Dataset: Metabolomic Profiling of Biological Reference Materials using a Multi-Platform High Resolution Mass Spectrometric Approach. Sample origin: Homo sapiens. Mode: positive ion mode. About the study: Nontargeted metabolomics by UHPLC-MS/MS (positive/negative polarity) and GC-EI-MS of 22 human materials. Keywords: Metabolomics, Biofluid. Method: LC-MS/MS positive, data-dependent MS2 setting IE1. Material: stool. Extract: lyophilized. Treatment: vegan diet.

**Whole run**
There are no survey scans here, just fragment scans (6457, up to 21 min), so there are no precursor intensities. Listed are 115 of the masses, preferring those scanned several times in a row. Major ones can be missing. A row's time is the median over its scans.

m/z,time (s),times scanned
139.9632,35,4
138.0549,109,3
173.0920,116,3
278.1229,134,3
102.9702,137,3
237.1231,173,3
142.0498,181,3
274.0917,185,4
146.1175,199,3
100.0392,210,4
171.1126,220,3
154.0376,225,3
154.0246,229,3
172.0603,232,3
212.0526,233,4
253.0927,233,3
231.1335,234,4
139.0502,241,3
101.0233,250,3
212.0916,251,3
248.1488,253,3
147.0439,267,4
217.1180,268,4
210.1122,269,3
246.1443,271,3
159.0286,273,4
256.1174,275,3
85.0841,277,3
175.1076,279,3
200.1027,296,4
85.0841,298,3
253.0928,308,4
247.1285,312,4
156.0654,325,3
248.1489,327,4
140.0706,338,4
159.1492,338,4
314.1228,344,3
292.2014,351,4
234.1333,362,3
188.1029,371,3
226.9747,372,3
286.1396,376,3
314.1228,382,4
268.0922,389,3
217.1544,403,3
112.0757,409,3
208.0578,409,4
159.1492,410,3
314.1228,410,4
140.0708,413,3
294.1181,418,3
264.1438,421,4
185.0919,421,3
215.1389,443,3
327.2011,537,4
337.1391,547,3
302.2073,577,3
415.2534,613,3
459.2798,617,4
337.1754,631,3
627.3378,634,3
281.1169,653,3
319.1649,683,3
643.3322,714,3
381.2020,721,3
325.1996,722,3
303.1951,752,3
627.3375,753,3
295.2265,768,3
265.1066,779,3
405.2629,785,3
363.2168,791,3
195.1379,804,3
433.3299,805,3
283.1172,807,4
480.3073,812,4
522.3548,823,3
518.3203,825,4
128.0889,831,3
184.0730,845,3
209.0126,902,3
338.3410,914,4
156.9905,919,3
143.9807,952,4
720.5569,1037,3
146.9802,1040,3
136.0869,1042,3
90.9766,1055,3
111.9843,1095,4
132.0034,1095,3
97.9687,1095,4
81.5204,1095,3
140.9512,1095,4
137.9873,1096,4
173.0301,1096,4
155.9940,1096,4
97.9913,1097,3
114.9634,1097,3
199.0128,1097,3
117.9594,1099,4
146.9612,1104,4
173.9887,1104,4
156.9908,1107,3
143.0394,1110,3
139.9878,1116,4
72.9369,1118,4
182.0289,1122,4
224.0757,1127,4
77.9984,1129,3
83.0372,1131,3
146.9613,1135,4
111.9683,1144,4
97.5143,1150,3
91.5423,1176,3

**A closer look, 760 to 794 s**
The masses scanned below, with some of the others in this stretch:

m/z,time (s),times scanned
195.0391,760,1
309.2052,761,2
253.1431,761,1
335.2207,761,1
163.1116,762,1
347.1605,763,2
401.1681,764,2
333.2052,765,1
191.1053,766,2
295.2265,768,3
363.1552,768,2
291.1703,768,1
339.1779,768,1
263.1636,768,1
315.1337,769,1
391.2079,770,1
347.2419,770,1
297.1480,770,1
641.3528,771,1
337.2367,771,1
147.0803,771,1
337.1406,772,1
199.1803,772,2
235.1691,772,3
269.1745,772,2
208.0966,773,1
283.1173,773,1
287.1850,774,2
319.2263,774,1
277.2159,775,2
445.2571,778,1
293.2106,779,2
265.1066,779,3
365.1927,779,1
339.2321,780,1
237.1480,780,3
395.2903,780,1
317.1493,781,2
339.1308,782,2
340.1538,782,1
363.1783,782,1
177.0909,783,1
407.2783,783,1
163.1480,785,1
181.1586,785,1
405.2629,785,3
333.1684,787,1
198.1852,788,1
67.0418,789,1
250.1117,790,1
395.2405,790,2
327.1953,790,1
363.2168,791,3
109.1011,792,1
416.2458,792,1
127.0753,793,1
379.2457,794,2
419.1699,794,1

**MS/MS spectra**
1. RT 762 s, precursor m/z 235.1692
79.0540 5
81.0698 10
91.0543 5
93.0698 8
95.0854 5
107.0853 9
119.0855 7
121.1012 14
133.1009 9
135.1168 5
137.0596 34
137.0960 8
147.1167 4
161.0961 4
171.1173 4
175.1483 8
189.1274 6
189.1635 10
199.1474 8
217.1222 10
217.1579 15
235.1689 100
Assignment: The ion is C15H23O2+.
Peak formulas, by exact mass:
m/z 79.0540 C6H7+ loss of C9H16O2
m/z 81.0698 C6H9+ loss of C9H14O2
m/z 91.0543 C7H7+ loss of C8H16O2
m/z 93.0698 C7H9+ loss of C8H14O2
m/z 95.0854 C7H11+ loss of C8H12O2
m/z 107.0853 C8H11+ loss of C7H12O2
m/z 119.0855 C9H11+ loss of C6H12O2
m/z 121.1012 C9H13+ loss of C6H10O2
m/z 133.1009 C10H13+ loss of C5H10O2
m/z 135.1168 C10H15+ loss of C5H8O2
m/z 137.0596 C8H9O2+ loss of C7H14
m/z 137.0960 C9H13O+ loss of C6H10O
m/z 147.1167 C11H15+ loss of C4H8O2
m/z 161.0961 C11H13O+ loss of C4H10O
m/z 171.1173 C13H15+
m/z 175.1483 C13H19+ loss of C2H4O2
m/z 189.1274 C13H17O+ loss of C2H6O
m/z 189.1635 C14H21+ loss of CH2O2
m/z 199.1474 C15H19+ loss of 2 H2O
m/z 217.1579 C15H21O+ loss of H2O
m/z 235.1689 C15H23O2+ (precursor)

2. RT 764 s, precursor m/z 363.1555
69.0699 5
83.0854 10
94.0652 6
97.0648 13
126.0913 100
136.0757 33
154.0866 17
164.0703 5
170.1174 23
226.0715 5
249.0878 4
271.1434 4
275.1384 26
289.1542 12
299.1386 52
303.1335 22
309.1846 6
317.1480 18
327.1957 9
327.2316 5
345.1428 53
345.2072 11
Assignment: The ion is C18H23N2O6+.
Peak formulas, by exact mass:
m/z 69.0699 C5H9+
m/z 83.0854 C6H11+
m/z 94.0652 C6H8N+
m/z 97.0648 C6H9O+
m/z 126.0913 C7H12NO+
m/z 136.0757 C8H10NO+
m/z 154.0866 C8H12NO2+
m/z 164.0703 C9H10NO2+ loss of C9H13NO4
m/z 170.1174 C9H16NO2+ loss of C9H7NO4
m/z 226.0715 C10H12NO5+ loss of C8H11NO
m/z 249.0878 C12H13N2O4+ loss of C6H10O2
m/z 271.1434 C16H19N2O2+ loss of C2H4O4
m/z 275.1384 C15H19N2O3+ loss of C3H4O3
m/z 289.1542 C16H21N2O3+ loss of C2H2O3
m/z 299.1386 C17H19N2O3+ loss of CH2O2 + H2O
m/z 303.1335 C16H19N2O4+ loss of C2H4O2

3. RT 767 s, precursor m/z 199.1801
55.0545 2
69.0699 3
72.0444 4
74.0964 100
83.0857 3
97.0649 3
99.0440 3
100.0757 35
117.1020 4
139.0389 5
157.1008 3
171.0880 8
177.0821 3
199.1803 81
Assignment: Ion C11H23N2O+, likely [M+H]+ of C11H22N2O; structure open. Class: Organic carbonic acids and derivatives.
Peak formulas, by exact mass:
m/z 72.0444 C3H6NO+ loss of C8H17N
m/z 74.0964 C4H12N+ loss of C7H11NO
m/z 100.0757 C5H10NO+ loss of C6H13N
m/z 199.1803 C11H23N2O+ (precursor)
Candidates for C11H22N2O [M+H]+, with the chance of each:
3-cyclohexyl-1,1-diethylurea, CCN(CC)C(=O)NC1CCCCC1: 20%
other: 80%

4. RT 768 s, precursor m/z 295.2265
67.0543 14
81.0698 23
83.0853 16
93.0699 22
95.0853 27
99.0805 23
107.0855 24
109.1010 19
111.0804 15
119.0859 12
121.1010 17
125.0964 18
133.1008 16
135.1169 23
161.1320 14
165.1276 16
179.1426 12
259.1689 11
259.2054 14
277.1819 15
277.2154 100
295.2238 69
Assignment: The ion is C18H31O3+.
Peak formulas, by exact mass:
m/z 67.0543 C5H7+
m/z 81.0698 C6H9+
m/z 83.0853 C6H11+
m/z 93.0699 C7H9+
m/z 95.0853 C7H11+
m/z 99.0805 C6H11O+ loss of C12H20O2
m/z 107.0855 C8H11+ loss of C10H20O3
m/z 109.1010 C8H13+ loss of C10H18O3
m/z 111.0804 C7H11O+ loss of C11H20O2
m/z 119.0859 C9H11+ loss of C9H20O3
m/z 121.1010 C9H13+ loss of C9H18O3
m/z 125.0964 C8H13O+ loss of C10H18O2
m/z 133.1008 C10H13+ loss of C8H18O3
m/z 135.1169 C10H15+ loss of C8H16O3
m/z 161.1320 C12H17+ loss of C6H14O3
m/z 165.1276 C11H17O+ loss of C7H14O2
m/z 179.1426 C12H19O+ loss of C6H12O2
m/z 259.2054 C18H27O+ loss of 2 H2O
m/z 277.2154 C18H29O2+ loss of H2O
m/z 295.2238 C18H31O3+ (precursor)

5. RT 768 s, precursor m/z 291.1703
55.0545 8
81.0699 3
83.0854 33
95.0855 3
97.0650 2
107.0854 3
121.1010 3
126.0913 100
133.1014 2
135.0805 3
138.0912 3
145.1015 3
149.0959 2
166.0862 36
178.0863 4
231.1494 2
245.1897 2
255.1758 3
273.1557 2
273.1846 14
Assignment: Best ion formula, uncertain: C16H23N2O3+.
Peak formulas, by exact mass:
m/z 55.0545 C4H7+
m/z 83.0854 C6H11+
m/z 126.0913 C7H12NO+ loss of C9H11NO2
m/z 166.0862 C9H12NO2+ loss of C7H11NO
m/z 178.0863 C10H12NO2+ loss of C6H11NO

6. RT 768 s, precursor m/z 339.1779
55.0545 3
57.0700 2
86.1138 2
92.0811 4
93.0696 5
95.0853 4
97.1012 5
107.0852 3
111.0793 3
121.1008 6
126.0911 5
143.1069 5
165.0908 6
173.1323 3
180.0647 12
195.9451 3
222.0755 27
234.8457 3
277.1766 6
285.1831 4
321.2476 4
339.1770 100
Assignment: By mass alone: 173.1323 C13H17+, 143.1069 C8H15O2+, 126.0911 C7H12NO+, 121.1008 C9H13+, 107.0852 C8H11+, 97.1012 C7H13+, 95.0853 C7H11+, 93.0696 C7H9+, 57.0700 C4H9+, 55.0545 C4H7+.

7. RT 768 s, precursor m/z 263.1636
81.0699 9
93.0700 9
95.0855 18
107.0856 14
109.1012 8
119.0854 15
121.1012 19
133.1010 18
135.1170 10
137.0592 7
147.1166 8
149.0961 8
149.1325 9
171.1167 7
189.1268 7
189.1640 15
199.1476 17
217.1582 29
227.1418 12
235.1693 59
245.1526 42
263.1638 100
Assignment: The ion is C16H23O3+.
Peak formulas, by exact mass:
m/z 81.0699 C6H9+ loss of C10H14O3
m/z 93.0700 C7H9+ loss of C9H14O3
m/z 95.0855 C7H11+ loss of C9H12O3
m/z 107.0856 C8H11+ loss of C8H12O3
m/z 109.1012 C8H13+ loss of C8H10O3
m/z 119.0854 C9H11+ loss of C7H12O3
m/z 121.1012 C9H13+ loss of C7H10O3
m/z 133.1010 C10H13+ loss of C6H10O3
m/z 135.1170 C10H15+ loss of C6H8O3
m/z 137.0592 C8H9O2+ loss of C8H14O
m/z 147.1166 C11H15+ loss of C5H8O3
m/z 149.0961 C10H13O+ loss of C6H10O2
m/z 149.1325 C11H17+ loss of C5H6O3
m/z 171.1167 C13H15+ loss of C3H8O3
m/z 189.1268 C13H17O+ loss of C3H6O2
m/z 189.1640 C14H21+ loss of C2H2O3
m/z 199.1476 C15H19+ loss of CH2O2 + H2O
m/z 217.1582 C15H21O+ loss of CH2O2
m/z 235.1693 C15H23O2+ loss of CO
m/z 245.1526 C16H21O2+ loss of H2O
m/z 263.1638 C16H23O3+ (precursor)

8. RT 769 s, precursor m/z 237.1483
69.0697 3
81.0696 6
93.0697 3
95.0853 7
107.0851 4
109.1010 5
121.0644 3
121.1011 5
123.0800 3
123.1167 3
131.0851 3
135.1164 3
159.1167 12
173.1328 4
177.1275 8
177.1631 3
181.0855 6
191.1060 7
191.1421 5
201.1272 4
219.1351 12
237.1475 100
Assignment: The ion is C14H21O3+.
Peak formulas, by exact mass:
m/z 69.0697 C5H9+ loss of C9H12O3
m/z 81.0696 C6H9+ loss of C8H12O3
m/z 93.0697 C7H9+ loss of C7H12O3
m/z 95.0853 C7H11+ loss of C7H10O3
m/z 107.0851 C8H11+ loss of C6H10O3
m/z 109.1010 C8H13+ loss of C6H8O3
m/z 121.0644 C8H9O+ loss of C6H12O2
m/z 121.1011 C9H13+ loss of C5H8O3
m/z 123.0800 C8H11O+ loss of C6H10O2
m/z 123.1167 C9H15+ loss of C5H6O3
m/z 131.0851 C10H11+ loss of C4H10O3
m/z 135.1164 C10H15+ loss of C4H6O3
m/z 159.1167 C12H15+ loss of C2H6O3
m/z 173.1328 C13H17+ loss of CH2O2 + H2O
m/z 177.1275 C12H17O+ loss of C2H4O2
m/z 181.0855 C10H13O3+ loss of C4H8
m/z 191.1060 C12H15O2+ loss of C2H6O
m/z 191.1421 C13H19O+ loss of CH2O2
m/z 201.1272 C14H17O+ loss of 2 H2O
m/z 237.1475 C14H21O3+ (precursor)

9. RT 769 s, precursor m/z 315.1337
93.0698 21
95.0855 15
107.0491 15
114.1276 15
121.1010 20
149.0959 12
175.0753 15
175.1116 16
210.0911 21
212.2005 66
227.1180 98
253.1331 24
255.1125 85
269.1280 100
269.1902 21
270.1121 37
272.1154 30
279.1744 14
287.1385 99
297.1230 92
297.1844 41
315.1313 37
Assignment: Ion C17H19N2O4+, likely [M+H]+ of C17H18N2O4; structure open.
Peak formulas, by exact mass:
m/z 93.0698 C7H9+
m/z 95.0855 C7H11+
m/z 107.0491 C7H7O+
m/z 121.1010 C9H13+ loss of C8H6N2O4
m/z 149.0959 C10H13O+ loss of C7H6N2O3
m/z 175.0753 C11H11O2+ loss of C6H8N2O2
m/z 175.1116 C12H15O+ loss of C5H4N2O3
m/z 210.0911 C14H12NO+ loss of C3H7NO3
m/z 227.1180 C14H15N2O+ loss of C3H4O3
m/z 253.1331 C16H17N2O+ loss of CH2O3
m/z 255.1125 C15H15N2O2+ loss of C2H4O2
m/z 269.1280 C16H17N2O2+ loss of CH2O2
m/z 270.1121 C16H16NO3+ loss of CH3NO
m/z 272.1154 C15H16N2O3+•
m/z 287.1385 C16H19N2O3+ loss of CO
m/z 297.1230 C17H17N2O3+ loss of H2O
m/z 315.1313 C17H19N2O4+ (precursor)
Candidates for C17H18N2O4 [M+H]+, with the chance of each:
C=CC1=C(C)C(=Cc2[nH]c(C=O)c(CCC(=O)O)c2C)NC1=O: 8%
C=CC1=C(C)C(=O)NC1=Cc1[nH]c(C=O)c(CCC(=O)O)c1C: 8%
other: 84%

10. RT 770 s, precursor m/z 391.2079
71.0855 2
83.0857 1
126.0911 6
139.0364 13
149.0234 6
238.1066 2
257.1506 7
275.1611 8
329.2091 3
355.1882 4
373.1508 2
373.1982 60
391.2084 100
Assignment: Ion C20H32NaO6+, likely [M+Na]+ of C20H32O6; structure open. Class: Fatty Acyls.
Peak formulas, by exact mass:
m/z 139.0364 C5H8NaO3+
m/z 149.0234 C8H5O3+
m/z 257.1506 C15H22NaO2+ loss of C5H10O4
m/z 275.1611 C15H24NaO3+ loss of C5H8O3
m/z 329.2091 C19H30NaO3+ loss of CH2O3
m/z 373.1982 C20H30NaO5+ loss of H2O
m/z 391.2084 C20H32NaO6+ (precursor)

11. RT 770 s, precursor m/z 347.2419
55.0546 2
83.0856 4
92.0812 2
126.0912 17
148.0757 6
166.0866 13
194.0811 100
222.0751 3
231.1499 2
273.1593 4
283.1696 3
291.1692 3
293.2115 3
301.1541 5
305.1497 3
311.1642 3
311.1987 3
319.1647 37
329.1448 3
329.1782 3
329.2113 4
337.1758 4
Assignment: By mass alone: 166.0866 C9H12NO2+, 126.0912 C7H12NO+.

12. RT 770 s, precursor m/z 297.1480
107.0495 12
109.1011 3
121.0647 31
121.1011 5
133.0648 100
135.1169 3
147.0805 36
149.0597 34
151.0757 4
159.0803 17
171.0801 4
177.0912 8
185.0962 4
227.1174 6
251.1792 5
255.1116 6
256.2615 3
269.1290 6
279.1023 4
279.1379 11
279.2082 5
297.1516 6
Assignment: The ion is C19H21O3+.
Peak formulas, by exact mass:
m/z 107.0495 C7H7O+ loss of C12H14O2
m/z 121.0647 C8H9O+ loss of C11H12O2
m/z 121.1011 C9H13+ loss of C10H8O3
m/z 133.0648 C9H9O+ loss of C10H12O2
m/z 147.0805 C10H11O+ loss of C9H10O2
m/z 149.0597 C9H9O2+ loss of C10H12O
m/z 151.0757 C9H11O2+ loss of C10H10O
m/z 159.0803 C11H11O+ loss of C8H10O2
m/z 177.0912 C11H13O2+ loss of C8H8O
m/z 185.0962 C13H13O+ loss of C6H8O2
m/z 279.1379 C19H19O2+ loss of H2O
m/z 297.1516 C19H21O3+ (precursor)

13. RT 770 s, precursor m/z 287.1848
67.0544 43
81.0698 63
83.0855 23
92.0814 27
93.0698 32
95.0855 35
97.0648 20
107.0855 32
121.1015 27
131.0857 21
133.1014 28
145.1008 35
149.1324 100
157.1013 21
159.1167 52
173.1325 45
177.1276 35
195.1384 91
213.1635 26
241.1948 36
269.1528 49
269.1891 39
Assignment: The ion is C15H27O5+. Another ion of the same compound would help confirm this.
Peak formulas, by exact mass:
m/z 67.0544 C5H7+
m/z 81.0698 C6H9+
m/z 83.0855 C6H11+
m/z 93.0698 C7H9+ loss of C8H18O5
m/z 95.0855 C7H11+ loss of C8H16O5
m/z 97.0648 C6H9O+ loss of C9H18O4
m/z 107.0855 C8H11+ loss of C7H16O5
m/z 121.1015 C9H13+ loss of C6H14O5
m/z 131.0857 C10H11+
m/z 133.1014 C10H13+
m/z 145.1008 C11H13+
m/z 149.1324 C11H17+ loss of C4H10O5
m/z 157.1013 C12H13+
m/z 159.1167 C12H15+
m/z 173.1325 C13H17+
m/z 177.1276 C12H17O+
m/z 195.1384 C12H19O2+ loss of C3H8O3

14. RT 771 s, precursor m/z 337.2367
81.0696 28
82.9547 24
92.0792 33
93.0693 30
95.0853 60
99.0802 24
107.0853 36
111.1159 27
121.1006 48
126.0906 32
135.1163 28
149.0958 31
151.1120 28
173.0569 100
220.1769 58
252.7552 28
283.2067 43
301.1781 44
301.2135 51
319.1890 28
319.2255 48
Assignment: The ion is C20H33O4+.

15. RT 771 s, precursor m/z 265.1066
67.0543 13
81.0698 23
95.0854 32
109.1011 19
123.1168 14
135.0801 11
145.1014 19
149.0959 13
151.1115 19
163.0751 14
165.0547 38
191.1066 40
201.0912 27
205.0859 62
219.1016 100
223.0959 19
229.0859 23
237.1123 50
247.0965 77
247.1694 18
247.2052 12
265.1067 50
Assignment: The ion is C14H17O5+.
Peak formulas, by exact mass:
m/z 67.0543 C5H7+ loss of C9H10O5
m/z 81.0698 C6H9+ loss of C8H8O5
m/z 95.0854 C7H11+ loss of C7H6O5
m/z 109.1011 C8H13+ loss of C6H4O5
m/z 135.0801 C9H11O+ loss of C5H6O4
m/z 145.1014 C11H13+ loss of C3H4O5
m/z 149.0959 C10H13O+ loss of C4H4O4
m/z 151.1115 C10H15O+ loss of C4H2O4
m/z 163.0751 C10H11O2+ loss of C4H6O3
m/z 165.0547 C9H9O3+ loss of C5H8O2
m/z 191.1066 C12H15O2+ loss of C2H2O3
m/z 201.0912 C13H13O2+ loss of CH2O2 + H2O
m/z 205.0859 C12H13O3+ loss of C2H4O2
m/z 219.1016 C13H15O3+ loss of CH2O2
m/z 223.0959 C12H15O4+ loss of C2H2O
m/z 229.0859 C14H13O3+ loss of 2 H2O
m/z 237.1123 C13H17O4+ loss of CO
m/z 247.0965 C14H15O4+ loss of H2O
m/z 265.1067 C14H17O5+ (precursor)

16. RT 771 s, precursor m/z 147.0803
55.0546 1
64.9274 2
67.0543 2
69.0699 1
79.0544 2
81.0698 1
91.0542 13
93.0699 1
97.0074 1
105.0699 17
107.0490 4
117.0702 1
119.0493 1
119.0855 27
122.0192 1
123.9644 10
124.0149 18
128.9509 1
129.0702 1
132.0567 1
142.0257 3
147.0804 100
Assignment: The ion is C10H11O+.
Peak formulas, by exact mass:
m/z 67.0543 C5H7+ loss of C5H4O
m/z 79.0544 C6H7+ loss of C4H4O
m/z 81.0698 C6H9+ loss of C4H2O
m/z 91.0542 C7H7+ loss of C3H4O
m/z 93.0699 C7H9+ loss of C3H2O
m/z 105.0699 C8H9+ loss of C2H2O
m/z 107.0490 C7H7O+ loss of C3H4
m/z 119.0855 C9H11+ loss of CO
m/z 147.0804 C10H11O+ (precursor)

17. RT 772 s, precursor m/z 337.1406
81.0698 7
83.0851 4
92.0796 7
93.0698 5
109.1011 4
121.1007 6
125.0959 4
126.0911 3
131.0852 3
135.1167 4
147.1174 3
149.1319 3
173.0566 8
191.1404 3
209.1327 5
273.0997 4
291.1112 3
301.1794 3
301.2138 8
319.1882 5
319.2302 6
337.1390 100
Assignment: Best ion formula, uncertain: C19H22NaO4+.
Peak formulas, by exact mass:
m/z 81.0698 C6H9+
m/z 83.0851 C6H11+
m/z 93.0698 C7H9+
m/z 109.1011 C8H13+
m/z 121.1007 C9H13+
m/z 125.0959 C8H13O+
m/z 131.0852 C10H11+
m/z 135.1167 C10H15+
m/z 147.1174 C11H15+ loss of C8H7NaO4
m/z 149.1319 C11H17+ loss of C8H5NaO4
m/z 173.0566 C9H10NaO2+ loss of C10H12O2
m/z 209.1327 C16H17+ loss of C3H5NaO4
m/z 337.1390 C19H22NaO4+ (precursor)

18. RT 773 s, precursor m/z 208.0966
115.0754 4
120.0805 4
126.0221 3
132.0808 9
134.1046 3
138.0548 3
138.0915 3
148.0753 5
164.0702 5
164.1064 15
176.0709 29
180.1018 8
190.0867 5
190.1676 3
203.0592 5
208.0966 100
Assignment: The ion is C11H14NO3+.
Peak formulas, by exact mass:
m/z 115.0754 C6H11O2+ loss of C5H3NO
m/z 120.0805 C8H10N+ loss of C3H4O3
m/z 132.0808 C9H10N+ loss of C2H4O3
m/z 138.0548 C7H8NO2+ loss of C4H6O
m/z 138.0915 C8H12NO+ loss of C3H2O2
m/z 148.0753 C9H10NO+ loss of C2H4O2
m/z 164.0702 C9H10NO2+ loss of C2H4O
m/z 164.1064 C10H14NO+ loss of CO2
m/z 176.0709 C10H10NO2+ loss of CH4O
m/z 180.1018 C10H14NO2+ loss of CO
m/z 190.0867 C11H12NO2+ loss of H2O
m/z 208.0966 C11H14NO3+ (precursor)

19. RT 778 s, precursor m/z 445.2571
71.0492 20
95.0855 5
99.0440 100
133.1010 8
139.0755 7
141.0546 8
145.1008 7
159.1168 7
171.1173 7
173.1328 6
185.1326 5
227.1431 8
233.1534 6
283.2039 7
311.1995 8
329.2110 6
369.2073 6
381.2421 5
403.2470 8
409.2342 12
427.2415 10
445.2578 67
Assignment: Best ion formula, uncertain: C26H37O6+. Another ion of the same compound would help confirm this.
Peak formulas, by exact mass:
m/z 71.0492 C4H7O+
m/z 95.0855 C7H11+
m/z 99.0440 C5H7O2+
m/z 133.1010 C10H13+
m/z 139.0755 C8H11O2+
m/z 141.0546 C7H9O3+
m/z 145.1008 C11H13+
m/z 159.1168 C12H15+
m/z 171.1173 C13H15+
m/z 173.1328 C13H17+
m/z 185.1326 C14H17+
m/z 227.1431 C16H19O+
m/z 233.1534 C15H21O2+
m/z 311.1995 C21H27O2+ loss of C5H10O4
m/z 329.2110 C21H29O3+ loss of C5H8O3
m/z 381.2421 C25H33O3+ loss of CH2O2 + H2O
m/z 403.2470 C24H35O5+ loss of C2H2O
m/z 445.2578 C26H37O6+ (precursor)

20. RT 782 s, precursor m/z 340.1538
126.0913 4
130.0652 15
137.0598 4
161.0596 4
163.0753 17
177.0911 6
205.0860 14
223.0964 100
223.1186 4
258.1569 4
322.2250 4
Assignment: The ion is best explained as C20H22NO4+.
Peak formulas, by exact mass:
m/z 130.0652 C9H8N+
m/z 137.0598 C8H9O2+
m/z 161.0596 C10H9O2+ loss of C10H13NO2
m/z 163.0753 C10H11O2+ loss of C10H11NO2
m/z 177.0911 C11H13O2+ loss of C9H9NO2
m/z 205.0860 C12H13O3+ loss of C8H9NO
m/z 223.0964 C12H15O4+ loss of C8H7N

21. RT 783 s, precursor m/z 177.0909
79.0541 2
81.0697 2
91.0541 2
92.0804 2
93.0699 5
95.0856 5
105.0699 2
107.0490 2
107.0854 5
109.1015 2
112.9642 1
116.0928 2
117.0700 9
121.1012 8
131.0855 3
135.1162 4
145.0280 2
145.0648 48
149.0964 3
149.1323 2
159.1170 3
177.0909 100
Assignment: The ion is C11H13O2+.
Peak formulas, by exact mass:
m/z 79.0541 C6H7+ loss of C5H6O2
m/z 81.0697 C6H9+ loss of C5H4O2
m/z 91.0541 C7H7+ loss of C4H6O2
m/z 93.0699 C7H9+ loss of C4H4O2
m/z 95.0856 C7H11+ loss of C4H2O2
m/z 107.0490 C7H7O+ loss of C4H6O
m/z 107.0854 C8H11+ loss of C3H2O2
m/z 117.0700 C9H9+ loss of C2H4O2
m/z 121.1012 C9H13+ loss of C2O2
m/z 131.0855 C10H11+ loss of CH2O2
m/z 145.0648 C10H9O+ loss of CH4O
m/z 149.0964 C10H13O+ loss of CO
m/z 177.0909 C11H13O2+ (precursor)

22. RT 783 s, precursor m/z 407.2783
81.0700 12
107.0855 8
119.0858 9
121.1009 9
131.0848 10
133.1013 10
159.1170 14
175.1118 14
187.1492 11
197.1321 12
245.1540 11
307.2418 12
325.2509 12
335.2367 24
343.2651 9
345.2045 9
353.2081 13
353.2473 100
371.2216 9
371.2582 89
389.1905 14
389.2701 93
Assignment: Ion C24H39O5+, likely [M+H]+ of C24H38O5; structure open. Class: Steroids and steroid derivatives.
Peak formulas, by exact mass:
m/z 81.0700 C6H9+
m/z 107.0855 C8H11+
m/z 119.0858 C9H11+
m/z 121.1009 C9H13+
m/z 131.0848 C10H11+
m/z 133.1013 C10H13+
m/z 159.1170 C12H15+
m/z 175.1118 C12H15O+
m/z 197.1321 C15H17+
m/z 245.1540 C16H21O2+ loss of C8H18O3
m/z 307.2418 C23H31+
m/z 335.2367 C24H31O+
m/z 353.2473 C24H33O2+ loss of 3 H2O
m/z 371.2582 C24H35O3+ loss of 2 H2O
Candidates for C24H38O5 [M+H]+, with the chance of each:
3alpha,9alpha-Dihydroxy-11-oxo-5beta-cholan-24-oic Acid, CC(CCC(=O)O)C1CCC2C3CCC4CC(O)CCC4(C)C3(O)C(=O)CC12C: 7%
3alpha,12beta-Dihydroxy-11-oxo-5beta-cholan-24-oic Acid, CC(CCC(=O)O)C1CCC2C3CCC4CC(O)CCC4(C)C3C(=O)C(O)C12C: 6%
CC(CCC(=O)O)C1CCC2C3C(O)C(=O)C4CC(O)CCC4(C)C3CCC12C: 5%
CC(CCC(=O)O)C1CCC2C(CC=O)C(C3(C)CCC(O)CC3=O)CCC12C: 3%
other: 79%

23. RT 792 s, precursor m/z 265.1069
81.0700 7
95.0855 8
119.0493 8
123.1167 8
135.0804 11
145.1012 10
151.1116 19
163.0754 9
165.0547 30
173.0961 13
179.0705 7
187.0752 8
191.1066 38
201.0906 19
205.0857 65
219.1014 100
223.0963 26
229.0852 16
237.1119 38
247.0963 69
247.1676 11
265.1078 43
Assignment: The ion is C14H17O5+.
Peak formulas, by exact mass:
m/z 81.0700 C6H9+ loss of C8H8O5
m/z 95.0855 C7H11+ loss of C7H6O5
m/z 119.0493 C8H7O+ loss of C6H10O4
m/z 135.0804 C9H11O+ loss of C5H6O4
m/z 145.1012 C11H13+ loss of C3H4O5
m/z 151.1116 C10H15O+ loss of C4H2O4
m/z 163.0754 C10H11O2+ loss of C4H6O3
m/z 165.0547 C9H9O3+ loss of C5H8O2
m/z 173.0961 C12H13O+ loss of C2H4O4
m/z 179.0705 C10H11O3+ loss of C4H6O2
m/z 187.0752 C12H11O2+ loss of C2H6O3
m/z 191.1066 C12H15O2+ loss of C2H2O3
m/z 201.0906 C13H13O2+ loss of CH2O2 + H2O
m/z 205.0857 C12H13O3+ loss of C2H4O2
m/z 219.1014 C13H15O3+ loss of CH2O2
m/z 223.0963 C12H15O4+ loss of C2H2O
m/z 229.0852 C14H13O3+ loss of 2 H2O
m/z 237.1119 C13H17O4+ loss of CO
m/z 247.0963 C14H15O4+ loss of H2O
m/z 265.1078 C14H17O5+ (precursor)

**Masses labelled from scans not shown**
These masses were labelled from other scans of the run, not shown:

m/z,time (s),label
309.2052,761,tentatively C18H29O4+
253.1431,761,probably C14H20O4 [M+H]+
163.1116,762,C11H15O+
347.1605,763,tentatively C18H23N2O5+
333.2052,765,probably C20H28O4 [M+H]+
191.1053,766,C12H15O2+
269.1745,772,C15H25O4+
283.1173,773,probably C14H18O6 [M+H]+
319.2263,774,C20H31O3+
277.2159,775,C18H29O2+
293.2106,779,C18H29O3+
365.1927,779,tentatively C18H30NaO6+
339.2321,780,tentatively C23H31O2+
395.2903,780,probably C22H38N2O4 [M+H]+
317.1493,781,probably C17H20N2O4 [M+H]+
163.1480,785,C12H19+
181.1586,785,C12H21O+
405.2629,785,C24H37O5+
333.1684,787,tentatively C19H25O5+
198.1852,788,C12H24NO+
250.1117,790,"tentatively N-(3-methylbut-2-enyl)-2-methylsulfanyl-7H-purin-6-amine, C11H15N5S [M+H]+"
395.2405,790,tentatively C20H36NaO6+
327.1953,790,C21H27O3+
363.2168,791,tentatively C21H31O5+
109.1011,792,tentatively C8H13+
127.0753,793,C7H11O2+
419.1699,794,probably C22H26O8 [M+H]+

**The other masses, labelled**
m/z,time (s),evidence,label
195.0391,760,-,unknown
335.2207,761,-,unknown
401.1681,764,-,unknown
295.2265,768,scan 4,C18H31O3+
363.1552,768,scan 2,C18H23N2O6+
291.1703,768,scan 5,tentatively C16H23N2O3+
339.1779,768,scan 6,unknown
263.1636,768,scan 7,C16H23O3+
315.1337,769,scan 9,probably C17H18N2O4 [M+H]+
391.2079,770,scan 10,probably C20H32O6 [M+Na]+
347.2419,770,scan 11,unknown
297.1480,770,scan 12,C19H21O3+
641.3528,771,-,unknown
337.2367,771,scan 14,probably C20H33O4+
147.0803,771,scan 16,C10H11O+
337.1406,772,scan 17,tentatively C19H22NaO4+
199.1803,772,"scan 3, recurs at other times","probably C11H22N2O [M+H]+ (perhaps background, or a peak's tail)"
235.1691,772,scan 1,C15H23O2+
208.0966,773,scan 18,C11H14NO3+
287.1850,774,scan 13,probably C15H27O5+
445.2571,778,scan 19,tentatively C26H37O6+
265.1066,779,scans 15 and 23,C14H17O5+
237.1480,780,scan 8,C14H21O3+
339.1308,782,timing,probably [M+Na]+ of the molecule that gives 317.1493 (C17H20N2O4)
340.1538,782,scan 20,C20H22NO4+
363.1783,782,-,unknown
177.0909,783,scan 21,C11H13O2+
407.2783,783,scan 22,probably C24H38O5 [M+H]+
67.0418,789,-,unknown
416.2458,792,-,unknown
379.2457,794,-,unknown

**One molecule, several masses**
- At 781 s, 2 masses probably come from one molecule, C17H20N2O4: 317.1493 [M+H]+ and 339.1308 [M+Na]+.